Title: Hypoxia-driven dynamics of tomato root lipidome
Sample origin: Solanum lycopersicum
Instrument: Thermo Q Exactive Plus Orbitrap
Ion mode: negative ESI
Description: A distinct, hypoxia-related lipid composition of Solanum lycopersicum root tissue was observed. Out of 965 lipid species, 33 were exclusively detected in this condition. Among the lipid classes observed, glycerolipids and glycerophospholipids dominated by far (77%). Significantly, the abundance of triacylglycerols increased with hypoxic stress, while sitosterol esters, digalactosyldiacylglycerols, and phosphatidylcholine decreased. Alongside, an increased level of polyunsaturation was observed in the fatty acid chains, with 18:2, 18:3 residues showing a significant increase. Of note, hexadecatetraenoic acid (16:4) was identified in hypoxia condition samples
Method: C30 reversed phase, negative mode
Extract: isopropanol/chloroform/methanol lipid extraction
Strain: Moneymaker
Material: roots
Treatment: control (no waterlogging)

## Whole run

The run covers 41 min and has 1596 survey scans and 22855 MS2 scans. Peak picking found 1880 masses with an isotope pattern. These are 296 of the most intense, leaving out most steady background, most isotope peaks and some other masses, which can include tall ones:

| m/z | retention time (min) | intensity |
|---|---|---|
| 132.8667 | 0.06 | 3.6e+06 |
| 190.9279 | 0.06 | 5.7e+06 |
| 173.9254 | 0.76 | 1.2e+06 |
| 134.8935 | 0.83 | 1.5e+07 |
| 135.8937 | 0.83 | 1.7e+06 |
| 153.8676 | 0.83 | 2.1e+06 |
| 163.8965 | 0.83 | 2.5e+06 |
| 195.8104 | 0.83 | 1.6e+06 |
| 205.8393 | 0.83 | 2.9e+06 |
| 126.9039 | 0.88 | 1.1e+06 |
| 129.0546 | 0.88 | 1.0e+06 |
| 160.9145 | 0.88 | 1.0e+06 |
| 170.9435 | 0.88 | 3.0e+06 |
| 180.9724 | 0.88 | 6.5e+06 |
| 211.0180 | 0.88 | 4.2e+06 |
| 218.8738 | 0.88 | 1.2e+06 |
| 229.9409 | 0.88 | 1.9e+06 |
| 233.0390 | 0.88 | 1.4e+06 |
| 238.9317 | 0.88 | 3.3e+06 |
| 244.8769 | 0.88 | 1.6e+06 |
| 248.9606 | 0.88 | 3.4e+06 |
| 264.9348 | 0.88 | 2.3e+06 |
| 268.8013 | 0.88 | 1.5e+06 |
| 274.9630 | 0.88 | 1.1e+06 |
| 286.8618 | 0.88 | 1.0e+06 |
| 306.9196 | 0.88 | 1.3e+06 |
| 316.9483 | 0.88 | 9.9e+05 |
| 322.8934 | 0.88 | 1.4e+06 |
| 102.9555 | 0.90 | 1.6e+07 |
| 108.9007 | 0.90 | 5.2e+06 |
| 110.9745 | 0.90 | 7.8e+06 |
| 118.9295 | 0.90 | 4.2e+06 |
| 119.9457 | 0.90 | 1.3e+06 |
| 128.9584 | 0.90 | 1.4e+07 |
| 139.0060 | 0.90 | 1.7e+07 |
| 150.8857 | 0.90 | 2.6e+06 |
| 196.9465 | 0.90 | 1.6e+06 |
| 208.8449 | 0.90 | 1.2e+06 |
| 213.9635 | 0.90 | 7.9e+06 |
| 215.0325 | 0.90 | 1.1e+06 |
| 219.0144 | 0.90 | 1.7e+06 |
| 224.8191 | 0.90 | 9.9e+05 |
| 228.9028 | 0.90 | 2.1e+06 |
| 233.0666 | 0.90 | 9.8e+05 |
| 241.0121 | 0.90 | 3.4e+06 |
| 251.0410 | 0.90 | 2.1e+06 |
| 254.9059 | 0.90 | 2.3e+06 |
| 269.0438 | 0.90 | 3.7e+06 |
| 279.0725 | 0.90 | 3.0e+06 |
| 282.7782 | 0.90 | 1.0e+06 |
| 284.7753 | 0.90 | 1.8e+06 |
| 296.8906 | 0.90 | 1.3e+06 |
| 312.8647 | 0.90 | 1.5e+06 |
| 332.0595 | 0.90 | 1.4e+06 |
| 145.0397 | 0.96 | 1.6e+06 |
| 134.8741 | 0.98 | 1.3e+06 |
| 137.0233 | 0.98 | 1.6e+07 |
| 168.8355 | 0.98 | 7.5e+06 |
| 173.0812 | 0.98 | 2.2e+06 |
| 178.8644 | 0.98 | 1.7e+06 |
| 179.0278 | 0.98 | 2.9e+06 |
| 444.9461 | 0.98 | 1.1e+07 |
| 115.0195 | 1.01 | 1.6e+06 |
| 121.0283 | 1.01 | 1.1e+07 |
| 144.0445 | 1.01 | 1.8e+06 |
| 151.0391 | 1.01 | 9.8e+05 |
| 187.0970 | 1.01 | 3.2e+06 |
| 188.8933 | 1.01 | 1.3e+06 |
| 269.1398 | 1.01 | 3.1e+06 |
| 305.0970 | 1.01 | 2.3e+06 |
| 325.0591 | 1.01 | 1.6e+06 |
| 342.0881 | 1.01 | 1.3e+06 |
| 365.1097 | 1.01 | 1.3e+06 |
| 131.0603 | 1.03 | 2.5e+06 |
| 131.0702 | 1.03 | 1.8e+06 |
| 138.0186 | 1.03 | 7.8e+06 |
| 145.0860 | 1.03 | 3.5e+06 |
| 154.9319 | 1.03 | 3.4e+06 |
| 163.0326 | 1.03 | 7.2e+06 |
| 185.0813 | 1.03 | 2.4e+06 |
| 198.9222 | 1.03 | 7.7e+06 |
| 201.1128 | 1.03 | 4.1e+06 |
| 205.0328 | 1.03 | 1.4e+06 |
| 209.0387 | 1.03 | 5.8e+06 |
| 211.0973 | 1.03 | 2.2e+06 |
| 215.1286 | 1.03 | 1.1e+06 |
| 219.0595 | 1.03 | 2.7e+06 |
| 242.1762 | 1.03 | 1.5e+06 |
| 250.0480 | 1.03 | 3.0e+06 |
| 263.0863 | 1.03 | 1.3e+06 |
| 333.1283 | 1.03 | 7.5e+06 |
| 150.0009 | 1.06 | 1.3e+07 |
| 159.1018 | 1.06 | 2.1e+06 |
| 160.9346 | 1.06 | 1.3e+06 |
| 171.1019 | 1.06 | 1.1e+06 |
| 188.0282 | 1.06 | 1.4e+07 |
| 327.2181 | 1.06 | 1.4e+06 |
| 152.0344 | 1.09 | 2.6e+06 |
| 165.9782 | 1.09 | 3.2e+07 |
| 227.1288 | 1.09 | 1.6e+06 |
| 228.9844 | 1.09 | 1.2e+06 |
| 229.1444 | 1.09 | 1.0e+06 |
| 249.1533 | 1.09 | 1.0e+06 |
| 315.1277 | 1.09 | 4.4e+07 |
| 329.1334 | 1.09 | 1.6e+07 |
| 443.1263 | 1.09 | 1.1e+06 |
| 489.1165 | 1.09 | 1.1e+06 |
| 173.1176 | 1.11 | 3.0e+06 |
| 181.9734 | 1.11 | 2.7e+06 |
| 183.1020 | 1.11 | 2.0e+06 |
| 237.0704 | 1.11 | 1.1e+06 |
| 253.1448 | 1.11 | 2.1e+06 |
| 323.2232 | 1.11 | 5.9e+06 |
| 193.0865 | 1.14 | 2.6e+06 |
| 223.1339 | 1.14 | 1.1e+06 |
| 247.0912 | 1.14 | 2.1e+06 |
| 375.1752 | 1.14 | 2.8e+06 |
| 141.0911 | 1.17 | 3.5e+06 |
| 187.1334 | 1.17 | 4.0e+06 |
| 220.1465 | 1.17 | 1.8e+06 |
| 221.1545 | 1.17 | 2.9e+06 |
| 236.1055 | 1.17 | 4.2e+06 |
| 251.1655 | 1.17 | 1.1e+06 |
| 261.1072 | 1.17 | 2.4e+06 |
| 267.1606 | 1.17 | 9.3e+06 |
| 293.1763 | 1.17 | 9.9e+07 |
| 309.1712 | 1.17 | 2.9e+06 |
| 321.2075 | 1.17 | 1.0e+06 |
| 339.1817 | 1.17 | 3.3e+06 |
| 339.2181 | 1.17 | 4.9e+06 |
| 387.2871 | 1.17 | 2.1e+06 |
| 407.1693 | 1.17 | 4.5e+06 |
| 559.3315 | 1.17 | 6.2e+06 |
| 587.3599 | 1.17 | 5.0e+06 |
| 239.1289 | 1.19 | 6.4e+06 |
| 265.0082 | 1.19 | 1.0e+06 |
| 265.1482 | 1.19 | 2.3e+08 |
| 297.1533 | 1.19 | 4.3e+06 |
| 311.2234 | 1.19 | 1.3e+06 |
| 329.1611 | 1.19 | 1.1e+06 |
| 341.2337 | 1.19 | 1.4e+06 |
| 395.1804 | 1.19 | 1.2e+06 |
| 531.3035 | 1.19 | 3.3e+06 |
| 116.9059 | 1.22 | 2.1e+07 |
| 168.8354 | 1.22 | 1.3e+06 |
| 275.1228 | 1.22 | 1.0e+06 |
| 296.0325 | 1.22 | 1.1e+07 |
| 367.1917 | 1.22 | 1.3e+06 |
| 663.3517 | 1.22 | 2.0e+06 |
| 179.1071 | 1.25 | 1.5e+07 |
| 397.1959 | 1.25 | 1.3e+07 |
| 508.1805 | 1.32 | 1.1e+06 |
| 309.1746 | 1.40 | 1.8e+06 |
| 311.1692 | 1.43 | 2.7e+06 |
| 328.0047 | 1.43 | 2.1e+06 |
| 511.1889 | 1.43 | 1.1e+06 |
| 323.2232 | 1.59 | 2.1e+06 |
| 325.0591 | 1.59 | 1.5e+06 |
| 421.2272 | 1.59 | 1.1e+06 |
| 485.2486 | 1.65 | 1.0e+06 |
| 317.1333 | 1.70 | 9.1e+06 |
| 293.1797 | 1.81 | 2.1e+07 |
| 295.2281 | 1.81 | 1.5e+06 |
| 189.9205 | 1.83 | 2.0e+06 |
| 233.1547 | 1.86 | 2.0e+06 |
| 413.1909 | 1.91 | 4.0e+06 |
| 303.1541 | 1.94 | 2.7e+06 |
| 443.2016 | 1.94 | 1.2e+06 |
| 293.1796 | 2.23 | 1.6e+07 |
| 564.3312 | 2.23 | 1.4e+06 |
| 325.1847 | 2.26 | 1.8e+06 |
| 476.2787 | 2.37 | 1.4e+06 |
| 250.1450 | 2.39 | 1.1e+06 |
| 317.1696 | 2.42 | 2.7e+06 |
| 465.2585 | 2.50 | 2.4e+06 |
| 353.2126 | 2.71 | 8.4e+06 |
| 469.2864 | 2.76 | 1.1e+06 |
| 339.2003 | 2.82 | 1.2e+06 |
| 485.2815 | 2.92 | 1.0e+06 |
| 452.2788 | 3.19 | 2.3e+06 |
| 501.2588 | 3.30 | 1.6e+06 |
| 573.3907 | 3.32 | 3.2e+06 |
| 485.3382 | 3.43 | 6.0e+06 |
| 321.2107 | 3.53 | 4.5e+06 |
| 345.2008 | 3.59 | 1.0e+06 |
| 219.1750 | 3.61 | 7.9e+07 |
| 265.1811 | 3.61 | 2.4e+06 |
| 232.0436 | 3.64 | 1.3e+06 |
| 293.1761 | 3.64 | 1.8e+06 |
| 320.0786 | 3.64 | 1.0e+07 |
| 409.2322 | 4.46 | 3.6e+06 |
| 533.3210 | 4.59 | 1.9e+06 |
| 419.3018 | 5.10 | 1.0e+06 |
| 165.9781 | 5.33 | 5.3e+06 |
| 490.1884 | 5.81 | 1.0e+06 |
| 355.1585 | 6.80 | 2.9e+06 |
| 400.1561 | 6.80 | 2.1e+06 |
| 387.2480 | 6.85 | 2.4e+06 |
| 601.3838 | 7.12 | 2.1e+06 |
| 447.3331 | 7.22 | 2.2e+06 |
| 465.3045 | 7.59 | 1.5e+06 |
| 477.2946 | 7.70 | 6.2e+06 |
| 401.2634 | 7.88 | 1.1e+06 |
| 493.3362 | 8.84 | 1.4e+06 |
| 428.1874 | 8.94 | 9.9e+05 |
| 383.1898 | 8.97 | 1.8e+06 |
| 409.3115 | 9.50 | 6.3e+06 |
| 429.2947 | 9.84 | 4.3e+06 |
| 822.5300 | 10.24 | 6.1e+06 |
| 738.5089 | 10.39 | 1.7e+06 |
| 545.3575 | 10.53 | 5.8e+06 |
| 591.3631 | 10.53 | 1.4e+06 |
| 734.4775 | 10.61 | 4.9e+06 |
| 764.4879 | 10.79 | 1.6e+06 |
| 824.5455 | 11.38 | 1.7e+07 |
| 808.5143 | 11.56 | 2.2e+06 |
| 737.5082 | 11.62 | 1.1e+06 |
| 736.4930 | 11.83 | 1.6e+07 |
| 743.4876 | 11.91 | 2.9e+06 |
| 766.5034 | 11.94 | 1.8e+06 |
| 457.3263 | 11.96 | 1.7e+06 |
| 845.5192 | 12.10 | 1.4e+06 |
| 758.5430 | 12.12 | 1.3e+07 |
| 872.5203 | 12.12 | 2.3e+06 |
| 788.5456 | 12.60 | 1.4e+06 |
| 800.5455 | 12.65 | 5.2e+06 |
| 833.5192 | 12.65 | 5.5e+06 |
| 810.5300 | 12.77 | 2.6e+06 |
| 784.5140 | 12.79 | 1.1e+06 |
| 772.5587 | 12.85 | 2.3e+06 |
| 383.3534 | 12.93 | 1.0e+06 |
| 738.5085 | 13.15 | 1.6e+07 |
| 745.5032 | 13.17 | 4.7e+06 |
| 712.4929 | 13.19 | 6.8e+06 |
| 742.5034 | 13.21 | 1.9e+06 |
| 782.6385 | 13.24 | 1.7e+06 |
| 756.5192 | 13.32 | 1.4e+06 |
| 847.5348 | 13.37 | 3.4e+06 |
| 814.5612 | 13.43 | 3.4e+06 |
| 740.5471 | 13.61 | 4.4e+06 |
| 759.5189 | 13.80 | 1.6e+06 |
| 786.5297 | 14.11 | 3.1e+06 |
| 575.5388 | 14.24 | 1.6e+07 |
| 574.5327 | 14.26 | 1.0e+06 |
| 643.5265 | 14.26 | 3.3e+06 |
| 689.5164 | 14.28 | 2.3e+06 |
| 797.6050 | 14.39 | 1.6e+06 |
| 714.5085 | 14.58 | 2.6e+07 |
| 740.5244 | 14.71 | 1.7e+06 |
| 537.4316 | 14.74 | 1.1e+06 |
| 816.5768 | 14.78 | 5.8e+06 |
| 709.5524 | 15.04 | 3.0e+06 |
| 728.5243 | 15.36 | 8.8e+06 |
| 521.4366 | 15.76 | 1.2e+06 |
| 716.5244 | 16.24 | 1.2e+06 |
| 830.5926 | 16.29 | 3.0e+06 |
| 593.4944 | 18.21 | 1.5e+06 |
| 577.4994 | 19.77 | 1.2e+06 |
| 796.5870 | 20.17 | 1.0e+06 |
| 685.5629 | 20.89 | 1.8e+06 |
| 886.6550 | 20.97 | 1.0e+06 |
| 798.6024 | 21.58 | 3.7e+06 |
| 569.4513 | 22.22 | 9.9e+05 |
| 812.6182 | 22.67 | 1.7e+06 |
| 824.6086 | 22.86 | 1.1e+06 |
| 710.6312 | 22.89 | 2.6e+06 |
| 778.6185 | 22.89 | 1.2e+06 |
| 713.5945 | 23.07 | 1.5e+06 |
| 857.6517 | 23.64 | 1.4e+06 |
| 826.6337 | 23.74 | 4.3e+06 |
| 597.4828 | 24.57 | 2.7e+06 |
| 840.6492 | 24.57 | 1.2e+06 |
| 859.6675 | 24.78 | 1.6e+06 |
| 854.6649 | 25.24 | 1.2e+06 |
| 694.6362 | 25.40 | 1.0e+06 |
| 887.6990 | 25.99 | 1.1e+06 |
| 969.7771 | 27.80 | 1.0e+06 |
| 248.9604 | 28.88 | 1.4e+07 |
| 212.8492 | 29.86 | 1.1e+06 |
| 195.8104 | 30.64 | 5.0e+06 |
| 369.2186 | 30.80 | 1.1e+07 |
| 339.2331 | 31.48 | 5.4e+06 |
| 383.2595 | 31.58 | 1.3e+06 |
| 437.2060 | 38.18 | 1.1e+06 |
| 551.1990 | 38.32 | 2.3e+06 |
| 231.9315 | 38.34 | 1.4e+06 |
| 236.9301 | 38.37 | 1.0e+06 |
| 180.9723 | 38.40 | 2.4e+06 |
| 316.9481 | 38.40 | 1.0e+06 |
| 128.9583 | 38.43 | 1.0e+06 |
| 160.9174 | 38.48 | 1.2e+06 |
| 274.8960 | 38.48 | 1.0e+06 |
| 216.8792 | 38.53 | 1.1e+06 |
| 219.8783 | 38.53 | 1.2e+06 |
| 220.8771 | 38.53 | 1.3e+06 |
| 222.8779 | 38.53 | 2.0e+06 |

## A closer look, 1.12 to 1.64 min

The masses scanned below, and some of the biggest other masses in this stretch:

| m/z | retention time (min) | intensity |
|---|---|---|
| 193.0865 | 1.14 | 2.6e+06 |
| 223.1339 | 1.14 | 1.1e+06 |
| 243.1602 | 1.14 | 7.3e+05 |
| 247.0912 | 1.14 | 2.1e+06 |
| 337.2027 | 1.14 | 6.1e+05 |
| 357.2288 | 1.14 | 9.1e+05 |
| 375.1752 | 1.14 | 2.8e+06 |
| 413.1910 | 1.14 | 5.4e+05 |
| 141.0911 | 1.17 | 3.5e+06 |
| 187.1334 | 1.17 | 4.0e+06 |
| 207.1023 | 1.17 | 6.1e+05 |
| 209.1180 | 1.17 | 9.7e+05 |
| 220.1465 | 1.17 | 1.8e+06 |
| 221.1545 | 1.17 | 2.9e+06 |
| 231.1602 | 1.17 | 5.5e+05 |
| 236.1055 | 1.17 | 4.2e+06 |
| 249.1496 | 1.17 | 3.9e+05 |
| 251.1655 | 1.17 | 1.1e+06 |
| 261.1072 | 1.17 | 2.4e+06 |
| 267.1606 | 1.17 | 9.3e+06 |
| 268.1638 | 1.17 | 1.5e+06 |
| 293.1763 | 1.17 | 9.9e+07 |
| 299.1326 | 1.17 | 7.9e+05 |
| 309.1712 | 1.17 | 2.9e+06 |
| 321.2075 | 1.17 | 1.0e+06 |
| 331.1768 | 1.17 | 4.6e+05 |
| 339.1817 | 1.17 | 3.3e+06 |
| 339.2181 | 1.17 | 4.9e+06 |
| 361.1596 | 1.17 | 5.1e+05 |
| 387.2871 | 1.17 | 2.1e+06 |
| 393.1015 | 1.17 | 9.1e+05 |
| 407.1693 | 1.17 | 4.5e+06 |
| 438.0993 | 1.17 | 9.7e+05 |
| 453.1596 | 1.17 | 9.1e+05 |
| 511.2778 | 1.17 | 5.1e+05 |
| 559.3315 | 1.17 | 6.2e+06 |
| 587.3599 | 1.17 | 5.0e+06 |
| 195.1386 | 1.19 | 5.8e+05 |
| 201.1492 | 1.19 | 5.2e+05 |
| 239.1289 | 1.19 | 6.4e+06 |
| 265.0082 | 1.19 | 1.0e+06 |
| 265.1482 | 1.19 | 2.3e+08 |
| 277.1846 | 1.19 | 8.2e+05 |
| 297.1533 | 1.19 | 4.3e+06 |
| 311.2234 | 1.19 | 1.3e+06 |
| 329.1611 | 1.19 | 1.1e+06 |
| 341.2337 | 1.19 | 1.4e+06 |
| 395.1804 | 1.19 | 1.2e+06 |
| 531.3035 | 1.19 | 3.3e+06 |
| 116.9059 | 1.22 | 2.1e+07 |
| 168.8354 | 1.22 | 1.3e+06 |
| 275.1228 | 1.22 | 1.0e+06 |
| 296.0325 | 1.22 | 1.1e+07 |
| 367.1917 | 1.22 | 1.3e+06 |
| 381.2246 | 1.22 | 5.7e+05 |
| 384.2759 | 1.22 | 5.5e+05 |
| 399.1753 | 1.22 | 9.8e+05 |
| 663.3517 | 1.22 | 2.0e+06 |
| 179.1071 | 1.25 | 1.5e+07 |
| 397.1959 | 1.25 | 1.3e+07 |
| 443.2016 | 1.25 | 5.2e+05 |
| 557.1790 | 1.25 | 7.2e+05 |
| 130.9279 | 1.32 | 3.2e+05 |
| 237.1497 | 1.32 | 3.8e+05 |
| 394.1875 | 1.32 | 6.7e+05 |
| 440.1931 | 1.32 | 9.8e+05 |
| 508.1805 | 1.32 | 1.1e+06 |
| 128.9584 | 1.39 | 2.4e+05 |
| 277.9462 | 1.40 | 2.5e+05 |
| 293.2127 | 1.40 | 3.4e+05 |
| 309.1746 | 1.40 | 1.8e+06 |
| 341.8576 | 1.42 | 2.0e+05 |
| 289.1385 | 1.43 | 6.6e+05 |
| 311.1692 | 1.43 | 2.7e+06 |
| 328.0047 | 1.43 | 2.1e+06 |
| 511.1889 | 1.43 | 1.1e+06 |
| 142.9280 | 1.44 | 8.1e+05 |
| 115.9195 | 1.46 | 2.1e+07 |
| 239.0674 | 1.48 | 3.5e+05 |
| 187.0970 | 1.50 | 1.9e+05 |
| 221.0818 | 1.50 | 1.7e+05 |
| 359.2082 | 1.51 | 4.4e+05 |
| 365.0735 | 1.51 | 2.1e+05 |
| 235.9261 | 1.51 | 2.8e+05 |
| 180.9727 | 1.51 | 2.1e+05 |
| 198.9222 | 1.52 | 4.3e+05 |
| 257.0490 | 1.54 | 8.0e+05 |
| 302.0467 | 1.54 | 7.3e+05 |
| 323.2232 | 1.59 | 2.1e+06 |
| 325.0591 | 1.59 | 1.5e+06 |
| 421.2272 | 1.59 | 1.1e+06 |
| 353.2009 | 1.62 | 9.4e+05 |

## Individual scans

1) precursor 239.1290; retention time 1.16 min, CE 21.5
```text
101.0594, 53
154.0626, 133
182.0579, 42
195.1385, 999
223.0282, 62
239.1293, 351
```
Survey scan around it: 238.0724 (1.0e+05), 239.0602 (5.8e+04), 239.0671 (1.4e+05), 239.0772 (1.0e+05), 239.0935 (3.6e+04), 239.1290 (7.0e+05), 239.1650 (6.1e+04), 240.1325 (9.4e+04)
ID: Ion C13H19O4-, likely [M-H]- of C13H20O4; structure open.
Fragment ions: m/z 239.1293 C13H19O4- (precursor); m/z 195.1385 C12H19O2- (CO2 lost); m/z 154.0626 C8H10O3-•
Structure candidates for C13H20O4 [M-H]-, most likely first: CC(C)CC(=O)C1=C(O)C(CC(C)C)OC1=O (0.07); CC(C)(C)C(=O)C1(O)OC(=O)C=C1C(C)(C)C (in silico) (0.07); not listed (0.86)

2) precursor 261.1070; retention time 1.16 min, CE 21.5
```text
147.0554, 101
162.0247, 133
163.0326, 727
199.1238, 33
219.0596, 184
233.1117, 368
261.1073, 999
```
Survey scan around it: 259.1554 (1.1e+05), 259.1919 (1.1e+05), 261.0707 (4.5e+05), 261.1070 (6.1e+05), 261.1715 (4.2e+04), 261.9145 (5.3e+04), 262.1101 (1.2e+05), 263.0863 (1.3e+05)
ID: Losses from the precursor: CO to 233.1117. Formula: undetermined. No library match. The spectrum may be mixed.

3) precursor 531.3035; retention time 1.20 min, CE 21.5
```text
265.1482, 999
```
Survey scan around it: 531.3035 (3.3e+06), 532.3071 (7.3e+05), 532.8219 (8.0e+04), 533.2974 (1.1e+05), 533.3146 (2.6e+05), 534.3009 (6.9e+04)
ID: Composition C24H51O8S2-; not identified further. This ion alone may not settle the call.
Fragment ions: m/z 265.1482 C12H25O4S-

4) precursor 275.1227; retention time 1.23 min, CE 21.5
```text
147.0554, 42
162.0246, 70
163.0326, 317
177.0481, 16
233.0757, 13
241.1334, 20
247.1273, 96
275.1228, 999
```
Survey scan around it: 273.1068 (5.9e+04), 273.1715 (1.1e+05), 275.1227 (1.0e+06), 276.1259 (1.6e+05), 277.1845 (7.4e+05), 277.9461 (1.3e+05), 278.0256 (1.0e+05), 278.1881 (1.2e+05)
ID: Ion C15H19N2OS-, likely [M-H]- of C15H20N2OS; structure open.
Fragment ions: m/z 275.1228 C15H19N2OS- (precursor); m/z 247.1273 C14H19N2S- (CO lost); m/z 233.0757 C12H13N2OS- (C3H6 lost); m/z 163.0326 C8H7N2S-
Structure candidates for C15H20N2OS [M-H]-, most likely first: Cc1cc(C)c(C#N)c(SCC2(O)CCCCC2)n1 (0.10); 3-(2-hydroxycycloheptyl)-7-methyl-1H-benzimidazole-2-thione, Cc1cccc2c1[nH]c(=S)n2C1CCCCCC1O (0.04); 3-(2-hydroxycycloheptyl)-5-methyl-1H-benzimidazole-2-thione, Cc1ccc2[nH]c(=S)n(C3CCCCCC3O)c2c1 (0.03); 3-(2-hydroxycycloheptyl)-6-methyl-1H-benzimidazole-2-thione, Cc1ccc2c(c1)[nH]c(=S)n2C1CCCCCC1O (0.03); not listed (0.80)

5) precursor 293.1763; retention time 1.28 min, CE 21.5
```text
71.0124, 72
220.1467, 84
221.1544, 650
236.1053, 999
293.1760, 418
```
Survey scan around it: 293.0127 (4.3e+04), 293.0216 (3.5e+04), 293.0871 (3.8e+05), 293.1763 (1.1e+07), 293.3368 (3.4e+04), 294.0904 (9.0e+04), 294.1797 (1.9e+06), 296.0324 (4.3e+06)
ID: Composition C17H25O4-; not identified further.
Fragment ions: m/z 293.1760 C17H25O4- (precursor); m/z 236.1053 C13H16O4-•; m/z 221.1544 C14H21O2- (C3H4O2 lost)

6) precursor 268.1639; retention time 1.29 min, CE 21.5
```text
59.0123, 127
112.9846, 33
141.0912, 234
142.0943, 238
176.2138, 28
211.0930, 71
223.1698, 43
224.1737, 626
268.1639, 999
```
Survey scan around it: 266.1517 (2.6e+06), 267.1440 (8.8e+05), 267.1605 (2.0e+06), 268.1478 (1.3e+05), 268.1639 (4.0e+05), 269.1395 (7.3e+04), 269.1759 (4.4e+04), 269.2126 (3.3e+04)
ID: Composition C15H23O4-; not identified further. What was isolated is the M+1 isotope of that ion.

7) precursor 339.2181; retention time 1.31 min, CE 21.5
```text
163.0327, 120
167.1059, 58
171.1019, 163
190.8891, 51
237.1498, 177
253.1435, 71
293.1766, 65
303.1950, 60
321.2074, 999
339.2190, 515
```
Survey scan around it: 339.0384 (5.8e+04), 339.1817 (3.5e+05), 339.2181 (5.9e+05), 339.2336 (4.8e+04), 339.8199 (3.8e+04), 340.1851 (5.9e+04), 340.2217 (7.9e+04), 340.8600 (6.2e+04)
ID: Ion C19H31O5-, likely [M-H]- of C19H32O5; structure open.
Fragment ions: m/z 339.2190 C19H31O5- (precursor); m/z 321.2074 C19H29O4- (H2O lost); m/z 293.1766 C17H25O4- (C2H6O lost); m/z 237.1498 C14H21O3-; m/z 171.1019 C9H15O3-

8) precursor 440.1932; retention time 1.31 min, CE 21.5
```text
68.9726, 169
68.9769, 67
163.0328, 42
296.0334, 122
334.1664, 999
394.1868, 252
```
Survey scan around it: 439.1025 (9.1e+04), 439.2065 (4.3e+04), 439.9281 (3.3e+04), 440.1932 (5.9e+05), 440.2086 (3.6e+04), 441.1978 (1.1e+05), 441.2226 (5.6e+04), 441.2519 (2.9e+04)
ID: Composition C21H30NO9-; not identified further. A better scan would help confirm this.
Fragment ions: m/z 394.1868 C20H28NO7- (CH2O2 lost); m/z 334.1664 C18H24NO5-

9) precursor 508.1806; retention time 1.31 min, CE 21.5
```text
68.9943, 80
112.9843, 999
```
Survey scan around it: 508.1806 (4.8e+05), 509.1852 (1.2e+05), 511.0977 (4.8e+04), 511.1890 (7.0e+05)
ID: Elutes with scan 8, and together they fit one molecule, C20H29NO7, as [M+HCOO]- there and [M+HCOO+HCOONa]- here. That would make the ion C22H31NNaO11-.

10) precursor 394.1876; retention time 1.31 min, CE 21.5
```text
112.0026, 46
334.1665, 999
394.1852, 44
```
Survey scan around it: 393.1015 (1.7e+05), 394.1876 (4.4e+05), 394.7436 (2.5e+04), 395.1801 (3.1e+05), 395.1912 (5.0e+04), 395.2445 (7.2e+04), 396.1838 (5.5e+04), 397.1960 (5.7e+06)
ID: Comes out with scan 8, and the two masses fit one molecule, C20H29NO7, as [M+HCOO]- there and [M-H]- here. So this ion is probably C20H28NO7-.
Fragment ions: m/z 394.1852 C20H28NO7- (precursor); m/z 334.1665 C18H24NO5- (C2H4O2 lost)

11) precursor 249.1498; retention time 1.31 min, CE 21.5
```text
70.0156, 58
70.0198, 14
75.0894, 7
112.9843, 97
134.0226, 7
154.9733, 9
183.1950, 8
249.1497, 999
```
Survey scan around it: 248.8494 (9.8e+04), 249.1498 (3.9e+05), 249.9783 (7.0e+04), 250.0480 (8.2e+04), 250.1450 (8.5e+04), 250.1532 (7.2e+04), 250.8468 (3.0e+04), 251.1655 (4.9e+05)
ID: Best ion formula, uncertain: C15H21O3-.

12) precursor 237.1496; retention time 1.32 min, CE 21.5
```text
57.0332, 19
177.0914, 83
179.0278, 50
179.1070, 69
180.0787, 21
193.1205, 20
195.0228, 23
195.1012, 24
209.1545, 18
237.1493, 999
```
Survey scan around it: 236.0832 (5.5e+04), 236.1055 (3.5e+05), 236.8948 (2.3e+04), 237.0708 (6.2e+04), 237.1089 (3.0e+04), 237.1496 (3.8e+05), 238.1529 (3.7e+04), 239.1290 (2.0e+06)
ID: Composition C14H21O3-; not identified further. A better scan would help confirm this.
Fragment ions: m/z 237.1493 C14H21O3- (precursor); m/z 209.1545 C13H21O2- (CO lost); m/z 180.0787 C10H12O3-•; m/z 179.1070 C11H15O2- (C3H6O lost); m/z 177.0914 C11H13O2- (C3H8O lost)

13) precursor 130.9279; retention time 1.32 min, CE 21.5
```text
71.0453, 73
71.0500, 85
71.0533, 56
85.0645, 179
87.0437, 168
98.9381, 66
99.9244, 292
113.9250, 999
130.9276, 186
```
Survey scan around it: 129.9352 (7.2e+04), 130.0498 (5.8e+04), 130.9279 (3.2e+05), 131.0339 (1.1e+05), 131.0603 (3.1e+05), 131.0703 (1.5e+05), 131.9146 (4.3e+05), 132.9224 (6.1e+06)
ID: Reads as inorganic or metal-containing ion. The spectrum may be mixed.

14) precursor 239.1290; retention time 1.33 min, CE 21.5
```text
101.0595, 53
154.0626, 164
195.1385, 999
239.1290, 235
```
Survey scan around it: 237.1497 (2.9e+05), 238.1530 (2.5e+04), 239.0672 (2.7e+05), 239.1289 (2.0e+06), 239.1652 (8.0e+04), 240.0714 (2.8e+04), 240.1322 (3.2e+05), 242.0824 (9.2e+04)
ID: Ion C13H19O4-, likely [M-H]- of C13H20O4; structure open. This spectrum alone may not be enough to confirm it.
Fragment ions: m/z 239.1290 C13H19O4- (precursor); m/z 195.1385 C12H19O2- (CO2 lost); m/z 154.0626 C8H10O3-•

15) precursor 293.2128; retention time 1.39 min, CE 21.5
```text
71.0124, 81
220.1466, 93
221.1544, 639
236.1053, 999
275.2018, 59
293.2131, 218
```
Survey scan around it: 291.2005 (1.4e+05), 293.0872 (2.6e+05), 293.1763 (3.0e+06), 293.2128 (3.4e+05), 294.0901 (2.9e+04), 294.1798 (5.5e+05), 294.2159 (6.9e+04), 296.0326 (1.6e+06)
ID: Ion C18H29O3-, likely [M-H]- of C18H30O3; structure open. The spectrum may be mixed.

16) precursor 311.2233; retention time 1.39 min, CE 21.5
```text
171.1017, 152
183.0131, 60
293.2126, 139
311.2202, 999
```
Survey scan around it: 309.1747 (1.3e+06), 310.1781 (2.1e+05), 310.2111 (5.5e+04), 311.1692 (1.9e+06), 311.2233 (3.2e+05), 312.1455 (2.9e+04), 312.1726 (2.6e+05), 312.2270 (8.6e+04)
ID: Tentatively the lipid FA 18:2;O2 (C18H32O4, [M-H]-). The spectrum may be mixed.
Fragment ions: m/z 311.2202 C18H31O4- (precursor); m/z 293.2126 C18H29O3- (H2O lost); m/z 171.1017 C9H15O3-

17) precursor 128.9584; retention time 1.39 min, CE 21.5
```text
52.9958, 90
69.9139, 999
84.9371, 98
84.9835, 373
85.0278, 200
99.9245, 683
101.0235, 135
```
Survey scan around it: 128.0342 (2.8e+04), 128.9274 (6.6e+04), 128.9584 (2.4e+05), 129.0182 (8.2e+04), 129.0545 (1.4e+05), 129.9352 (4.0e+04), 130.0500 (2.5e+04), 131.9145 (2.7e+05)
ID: Reads as inorganic or metal-containing ion. A better scan would help confirm this. The spectrum may be mixed.

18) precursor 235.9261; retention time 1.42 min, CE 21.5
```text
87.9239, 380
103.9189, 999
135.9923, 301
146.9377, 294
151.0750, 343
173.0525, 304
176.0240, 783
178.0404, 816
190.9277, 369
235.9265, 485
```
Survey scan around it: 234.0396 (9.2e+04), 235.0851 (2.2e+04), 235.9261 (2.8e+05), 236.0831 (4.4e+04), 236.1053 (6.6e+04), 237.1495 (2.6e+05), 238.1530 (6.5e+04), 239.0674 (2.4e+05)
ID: Reads as inorganic or metal-containing ion.

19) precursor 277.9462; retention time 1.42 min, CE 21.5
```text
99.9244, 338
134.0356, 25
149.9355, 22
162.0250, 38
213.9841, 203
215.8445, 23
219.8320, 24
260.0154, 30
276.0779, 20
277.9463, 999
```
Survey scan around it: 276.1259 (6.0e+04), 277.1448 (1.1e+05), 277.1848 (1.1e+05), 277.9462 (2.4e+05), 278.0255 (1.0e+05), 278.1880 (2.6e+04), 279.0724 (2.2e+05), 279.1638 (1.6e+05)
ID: Reads as inorganic or metal-containing ion.

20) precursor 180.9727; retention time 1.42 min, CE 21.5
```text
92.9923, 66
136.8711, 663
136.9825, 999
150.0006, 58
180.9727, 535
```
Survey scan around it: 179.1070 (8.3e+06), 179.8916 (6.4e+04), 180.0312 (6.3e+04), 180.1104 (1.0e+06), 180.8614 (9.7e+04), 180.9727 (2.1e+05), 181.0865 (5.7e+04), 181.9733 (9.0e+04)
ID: Reads as inorganic or metal-containing ion. The spectrum may be mixed.

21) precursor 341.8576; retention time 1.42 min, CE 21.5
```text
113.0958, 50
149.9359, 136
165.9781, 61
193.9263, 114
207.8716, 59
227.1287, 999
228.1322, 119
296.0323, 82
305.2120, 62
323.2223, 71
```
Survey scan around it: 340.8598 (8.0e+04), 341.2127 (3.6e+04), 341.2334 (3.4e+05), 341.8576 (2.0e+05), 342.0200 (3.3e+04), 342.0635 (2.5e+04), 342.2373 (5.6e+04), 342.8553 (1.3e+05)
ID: Reads as inorganic or metal-containing ion. A better scan would help confirm this. The spectrum may be mixed.

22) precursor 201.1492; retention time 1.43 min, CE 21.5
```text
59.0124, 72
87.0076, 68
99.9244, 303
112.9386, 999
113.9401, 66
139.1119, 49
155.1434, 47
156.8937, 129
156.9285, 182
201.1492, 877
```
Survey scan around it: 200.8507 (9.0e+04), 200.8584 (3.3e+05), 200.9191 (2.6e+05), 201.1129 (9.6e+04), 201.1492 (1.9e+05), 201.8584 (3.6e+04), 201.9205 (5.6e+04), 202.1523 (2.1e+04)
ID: Best ion formula, uncertain: C11H21O3-. A better scan would help confirm this. The spectrum may be mixed.

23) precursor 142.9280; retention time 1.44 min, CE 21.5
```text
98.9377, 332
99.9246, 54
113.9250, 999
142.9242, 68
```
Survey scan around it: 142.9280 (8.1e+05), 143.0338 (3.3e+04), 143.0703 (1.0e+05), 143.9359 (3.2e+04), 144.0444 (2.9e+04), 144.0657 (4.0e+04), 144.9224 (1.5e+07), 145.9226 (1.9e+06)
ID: Reads as inorganic or metal-containing ion.

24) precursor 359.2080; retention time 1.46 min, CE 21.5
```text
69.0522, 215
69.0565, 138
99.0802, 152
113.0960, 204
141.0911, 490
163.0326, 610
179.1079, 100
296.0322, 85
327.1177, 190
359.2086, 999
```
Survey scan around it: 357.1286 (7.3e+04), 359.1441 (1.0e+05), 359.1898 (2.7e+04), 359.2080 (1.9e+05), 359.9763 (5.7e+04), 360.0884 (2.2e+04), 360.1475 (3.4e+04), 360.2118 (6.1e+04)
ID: Best ion formula, uncertain: C18H31O7-. A better scan would help confirm this.

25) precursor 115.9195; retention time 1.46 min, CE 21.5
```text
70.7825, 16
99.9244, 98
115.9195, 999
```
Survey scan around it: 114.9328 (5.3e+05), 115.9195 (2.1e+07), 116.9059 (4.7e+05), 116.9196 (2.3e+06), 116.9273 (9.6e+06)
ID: Reads as inorganic or metal-containing ion. A better scan would help confirm this.

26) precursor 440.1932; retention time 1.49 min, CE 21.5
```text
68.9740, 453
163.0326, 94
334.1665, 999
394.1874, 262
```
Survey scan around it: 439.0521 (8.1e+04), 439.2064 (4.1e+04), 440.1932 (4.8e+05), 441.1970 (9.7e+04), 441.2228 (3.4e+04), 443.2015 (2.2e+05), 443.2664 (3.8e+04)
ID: Composition C21H30NO9-; not identified further. A better scan would help confirm this.
Fragment ions: m/z 394.1874 C20H28NO7- (CH2O2 lost); m/z 334.1665 C18H24NO5-

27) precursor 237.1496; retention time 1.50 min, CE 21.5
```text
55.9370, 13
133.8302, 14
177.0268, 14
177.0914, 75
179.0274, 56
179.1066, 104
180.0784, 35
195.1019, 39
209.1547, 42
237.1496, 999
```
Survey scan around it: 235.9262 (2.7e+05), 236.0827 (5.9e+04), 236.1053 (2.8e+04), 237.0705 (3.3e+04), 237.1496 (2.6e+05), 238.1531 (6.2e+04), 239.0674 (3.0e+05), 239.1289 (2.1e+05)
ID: Composition C14H21O3-; not identified further. A better scan would help confirm this.

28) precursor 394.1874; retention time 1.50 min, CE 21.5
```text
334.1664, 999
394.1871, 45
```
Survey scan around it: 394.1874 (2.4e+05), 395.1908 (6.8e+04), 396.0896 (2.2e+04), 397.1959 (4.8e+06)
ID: Appears at about the same time as scan 8, and together they fit one molecule, C20H29NO7, as [M+HCOO]- there and [M-H]- here. That would make the ion C20H28NO7-.
Fragment ions: m/z 394.1871 C20H28NO7- (precursor); m/z 334.1664 C18H24NO5- (C2H4O2 lost)

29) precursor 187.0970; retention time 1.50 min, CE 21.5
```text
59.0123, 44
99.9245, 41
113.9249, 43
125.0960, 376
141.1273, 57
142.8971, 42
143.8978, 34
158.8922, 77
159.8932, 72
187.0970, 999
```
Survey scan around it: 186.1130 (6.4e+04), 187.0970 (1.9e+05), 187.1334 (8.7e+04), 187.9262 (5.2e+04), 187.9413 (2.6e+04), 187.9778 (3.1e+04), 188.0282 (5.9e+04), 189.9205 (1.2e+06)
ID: Best ion formula, uncertain: C9H15O4-. A better scan would help confirm this.

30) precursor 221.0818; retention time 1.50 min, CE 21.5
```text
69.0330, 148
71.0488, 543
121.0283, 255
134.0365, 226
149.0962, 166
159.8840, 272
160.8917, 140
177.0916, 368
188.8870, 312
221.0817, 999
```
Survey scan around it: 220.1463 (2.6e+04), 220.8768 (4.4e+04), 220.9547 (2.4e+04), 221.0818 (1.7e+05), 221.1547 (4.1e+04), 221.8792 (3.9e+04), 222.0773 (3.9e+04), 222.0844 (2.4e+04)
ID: Tentatively Monobutyl phthalate, CCCCOC(=O)c1ccccc1C(=O)O (C12H14O4, [M-H]-).

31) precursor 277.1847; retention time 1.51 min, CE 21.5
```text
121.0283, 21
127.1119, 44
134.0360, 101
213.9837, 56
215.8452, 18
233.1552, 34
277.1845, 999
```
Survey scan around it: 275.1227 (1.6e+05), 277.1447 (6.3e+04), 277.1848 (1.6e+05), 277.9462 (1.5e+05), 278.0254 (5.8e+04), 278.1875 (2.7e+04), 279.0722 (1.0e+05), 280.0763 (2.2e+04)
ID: Best ion formula, uncertain: C14H29O3S-. A better scan would help confirm this.

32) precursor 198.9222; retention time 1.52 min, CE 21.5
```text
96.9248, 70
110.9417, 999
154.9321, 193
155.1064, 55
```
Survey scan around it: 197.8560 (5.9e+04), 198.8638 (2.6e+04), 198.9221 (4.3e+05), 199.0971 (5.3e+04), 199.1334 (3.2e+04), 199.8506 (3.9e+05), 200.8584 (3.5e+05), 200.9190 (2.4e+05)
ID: Reads as inorganic or metal-containing ion.

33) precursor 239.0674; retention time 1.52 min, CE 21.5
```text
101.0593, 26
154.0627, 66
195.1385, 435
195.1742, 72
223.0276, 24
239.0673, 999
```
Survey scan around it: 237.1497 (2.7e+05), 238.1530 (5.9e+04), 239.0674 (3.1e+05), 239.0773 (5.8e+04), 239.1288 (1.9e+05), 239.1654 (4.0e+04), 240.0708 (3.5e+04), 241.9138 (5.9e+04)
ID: Composition C10H11N2O5-; not identified further. A better scan would help confirm this.

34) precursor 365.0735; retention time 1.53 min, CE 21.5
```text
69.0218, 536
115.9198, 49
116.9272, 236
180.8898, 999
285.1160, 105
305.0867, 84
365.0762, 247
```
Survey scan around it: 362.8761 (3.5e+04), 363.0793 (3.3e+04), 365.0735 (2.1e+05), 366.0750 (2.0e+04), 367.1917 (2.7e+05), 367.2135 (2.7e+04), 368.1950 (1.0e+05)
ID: Reads as inorganic or metal-containing ion.

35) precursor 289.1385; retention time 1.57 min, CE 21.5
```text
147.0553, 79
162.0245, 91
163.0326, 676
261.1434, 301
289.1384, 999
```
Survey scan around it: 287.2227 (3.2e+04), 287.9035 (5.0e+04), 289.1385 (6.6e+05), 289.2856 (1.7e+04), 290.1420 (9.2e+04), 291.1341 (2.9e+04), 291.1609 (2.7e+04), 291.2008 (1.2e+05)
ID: Ion C16H21N2OS-, likely [M-H]- of C16H22N2OS; structure open.
Fragment ions: m/z 289.1384 C16H21N2OS- (precursor); m/z 261.1434 C15H21N2S- (CO lost); m/z 163.0326 C8H7N2S-

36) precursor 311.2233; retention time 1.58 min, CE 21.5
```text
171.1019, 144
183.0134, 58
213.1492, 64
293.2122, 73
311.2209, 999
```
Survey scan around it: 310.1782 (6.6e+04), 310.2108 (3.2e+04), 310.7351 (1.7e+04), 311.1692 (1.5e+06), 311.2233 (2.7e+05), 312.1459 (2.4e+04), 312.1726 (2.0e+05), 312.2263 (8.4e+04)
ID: Composition C18H31O4-; not identified further.
Fragment ions: m/z 311.2209 C18H31O4- (precursor); m/z 293.2122 C18H29O3- (H2O lost); m/z 213.1492 C12H21O3- (C6H10O lost); m/z 171.1019 C9H15O3-

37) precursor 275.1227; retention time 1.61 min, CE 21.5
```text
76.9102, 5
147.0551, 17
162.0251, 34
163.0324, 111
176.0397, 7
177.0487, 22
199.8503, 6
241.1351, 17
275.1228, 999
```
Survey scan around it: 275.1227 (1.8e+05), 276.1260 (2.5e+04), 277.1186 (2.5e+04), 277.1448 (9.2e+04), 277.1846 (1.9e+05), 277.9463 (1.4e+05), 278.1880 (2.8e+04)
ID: Ion C15H19N2OS-, likely [M-H]- of C15H20N2OS; structure open.

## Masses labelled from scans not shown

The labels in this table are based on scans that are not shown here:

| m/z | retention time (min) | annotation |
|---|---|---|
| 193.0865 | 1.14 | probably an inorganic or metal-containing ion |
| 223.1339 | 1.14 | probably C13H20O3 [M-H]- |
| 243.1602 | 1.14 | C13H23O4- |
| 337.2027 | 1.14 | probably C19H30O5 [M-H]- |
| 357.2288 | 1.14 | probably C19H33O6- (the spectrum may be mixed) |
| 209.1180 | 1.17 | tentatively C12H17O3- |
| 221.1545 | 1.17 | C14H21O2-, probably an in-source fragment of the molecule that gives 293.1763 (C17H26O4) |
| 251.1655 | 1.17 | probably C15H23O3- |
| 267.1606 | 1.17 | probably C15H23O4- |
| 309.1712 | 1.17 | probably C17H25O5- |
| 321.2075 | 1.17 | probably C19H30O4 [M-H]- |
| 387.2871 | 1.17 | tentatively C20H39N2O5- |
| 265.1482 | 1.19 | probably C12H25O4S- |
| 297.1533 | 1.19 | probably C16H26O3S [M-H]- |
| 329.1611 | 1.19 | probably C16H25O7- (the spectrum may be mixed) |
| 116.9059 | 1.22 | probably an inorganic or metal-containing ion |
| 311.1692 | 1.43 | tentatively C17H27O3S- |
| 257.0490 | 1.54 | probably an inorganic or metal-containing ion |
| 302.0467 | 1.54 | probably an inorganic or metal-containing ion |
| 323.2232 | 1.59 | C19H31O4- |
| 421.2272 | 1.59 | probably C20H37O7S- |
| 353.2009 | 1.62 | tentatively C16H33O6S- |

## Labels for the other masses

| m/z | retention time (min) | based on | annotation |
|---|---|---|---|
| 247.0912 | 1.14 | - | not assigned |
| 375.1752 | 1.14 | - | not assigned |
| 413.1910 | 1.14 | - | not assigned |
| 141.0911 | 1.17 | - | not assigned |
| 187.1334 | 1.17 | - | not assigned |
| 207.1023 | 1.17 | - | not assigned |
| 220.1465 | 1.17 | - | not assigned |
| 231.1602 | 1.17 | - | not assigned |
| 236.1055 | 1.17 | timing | probably an in-source fragment of the molecule that gives 293.1763 (C17H26O4) |
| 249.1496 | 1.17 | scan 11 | tentatively C15H21O3- |
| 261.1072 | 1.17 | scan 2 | not assigned |
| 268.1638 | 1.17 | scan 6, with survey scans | probably an isotope peak of 267.1606 |
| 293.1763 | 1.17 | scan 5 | C17H25O4-, which with 339.1817, 407.1693, 587.3599, 221.1545 and 236.1055 fits [M-H]- of C17H26O4 |
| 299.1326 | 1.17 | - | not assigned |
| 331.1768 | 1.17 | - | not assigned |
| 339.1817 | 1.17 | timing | probably [M+HCOO]- of the molecule that gives 293.1763 (C17H26O4) |
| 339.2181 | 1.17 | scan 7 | probably C19H32O5 [M-H]- |
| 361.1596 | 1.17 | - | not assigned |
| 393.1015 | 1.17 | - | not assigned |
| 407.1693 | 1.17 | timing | probably [M+CF3COO]- of the molecule that gives 293.1763 (C17H26O4) |
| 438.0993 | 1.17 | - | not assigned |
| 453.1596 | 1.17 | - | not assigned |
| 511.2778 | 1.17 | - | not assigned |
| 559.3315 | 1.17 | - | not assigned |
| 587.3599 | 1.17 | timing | probably [2M-H]- of the molecule that gives 293.1763 (C17H26O4) |
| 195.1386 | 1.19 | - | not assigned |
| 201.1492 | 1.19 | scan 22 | tentatively C11H21O3- (the spectrum may be mixed) |
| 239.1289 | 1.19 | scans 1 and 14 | probably C13H20O4 [M-H]- |
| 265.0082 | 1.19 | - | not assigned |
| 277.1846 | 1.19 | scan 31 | tentatively C14H29O3S- |
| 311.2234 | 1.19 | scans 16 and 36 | tentatively FA 18:2;O2, C18H32O4 [M-H]- (the spectrum may be mixed) |
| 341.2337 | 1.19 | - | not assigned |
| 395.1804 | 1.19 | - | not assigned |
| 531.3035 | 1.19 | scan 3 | probably C24H51O8S2- |
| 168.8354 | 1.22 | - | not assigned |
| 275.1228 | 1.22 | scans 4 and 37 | probably C15H20N2OS [M-H]- |
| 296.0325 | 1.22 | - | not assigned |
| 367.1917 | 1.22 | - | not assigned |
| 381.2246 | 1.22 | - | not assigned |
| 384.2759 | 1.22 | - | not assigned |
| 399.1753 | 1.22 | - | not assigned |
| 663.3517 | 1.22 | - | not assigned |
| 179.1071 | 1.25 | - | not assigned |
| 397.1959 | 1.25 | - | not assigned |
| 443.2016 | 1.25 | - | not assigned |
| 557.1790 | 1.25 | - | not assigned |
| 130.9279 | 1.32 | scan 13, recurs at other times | probably an inorganic or metal-containing ion (perhaps background, or a peak's tail) |
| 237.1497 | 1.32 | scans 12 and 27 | probably C14H21O3- |
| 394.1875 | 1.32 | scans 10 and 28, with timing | probably [M-H]- of the molecule that gives 440.1931 (C20H29NO7) |
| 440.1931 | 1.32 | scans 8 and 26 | probably C21H30NO9-, which with 394.1875 and 508.1805 fits [M+HCOO]- of C20H29NO7 |
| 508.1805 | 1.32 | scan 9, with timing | probably [M+HCOO+HCOONa]- of the molecule that gives 440.1931 (C20H29NO7) |
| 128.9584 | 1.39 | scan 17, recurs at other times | probably an inorganic or metal-containing ion (perhaps background, or a peak's tail) |
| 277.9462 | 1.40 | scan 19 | probably an inorganic or metal-containing ion |
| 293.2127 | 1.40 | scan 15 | probably C18H30O3 [M-H]- (the spectrum may be mixed) |
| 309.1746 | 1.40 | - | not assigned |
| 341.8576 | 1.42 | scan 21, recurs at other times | probably an inorganic or metal-containing ion (perhaps background, or a peak's tail) |
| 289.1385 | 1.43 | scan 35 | probably C16H22N2OS [M-H]- |
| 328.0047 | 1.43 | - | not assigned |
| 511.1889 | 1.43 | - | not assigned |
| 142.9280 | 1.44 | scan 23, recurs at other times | probably an inorganic or metal-containing ion (perhaps background, or a peak's tail) |
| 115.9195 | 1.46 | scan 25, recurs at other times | probably an inorganic or metal-containing ion (perhaps background, or a peak's tail) |
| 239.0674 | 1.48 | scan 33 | probably C10H11N2O5- |
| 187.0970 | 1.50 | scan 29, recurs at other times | tentatively C9H15O4- (perhaps background, or a peak's tail) |
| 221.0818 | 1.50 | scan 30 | tentatively Monobutyl phthalate, C12H14O4 [M-H]-, usually a lab contaminant |
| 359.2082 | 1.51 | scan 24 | tentatively C18H31O7- |
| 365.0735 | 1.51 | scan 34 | probably an inorganic or metal-containing ion |
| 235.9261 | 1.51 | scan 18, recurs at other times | probably an inorganic or metal-containing ion (perhaps background, or a peak's tail) |
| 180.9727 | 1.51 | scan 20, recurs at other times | probably an inorganic or metal-containing ion (perhaps background, or a peak's tail) |
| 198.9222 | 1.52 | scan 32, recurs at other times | probably an inorganic or metal-containing ion (perhaps background, or a peak's tail) |
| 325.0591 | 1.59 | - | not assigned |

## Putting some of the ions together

- At 1.17 min, 6 masses probably come from one molecule, C17H26O4: 293.1763 [M-H]-, 339.1817 [M+HCOO]-, 407.1693 [M+CF3COO]-, 587.3599 [2M-H]-, 221.1545 fragment and 236.1055 fragment.
- At 1.32 min, 3 masses probably come from one molecule, C20H29NO7: 440.1931 [M+HCOO]-, 394.1875 [M-H]- and 508.1805 [M+HCOO+HCOONa]-.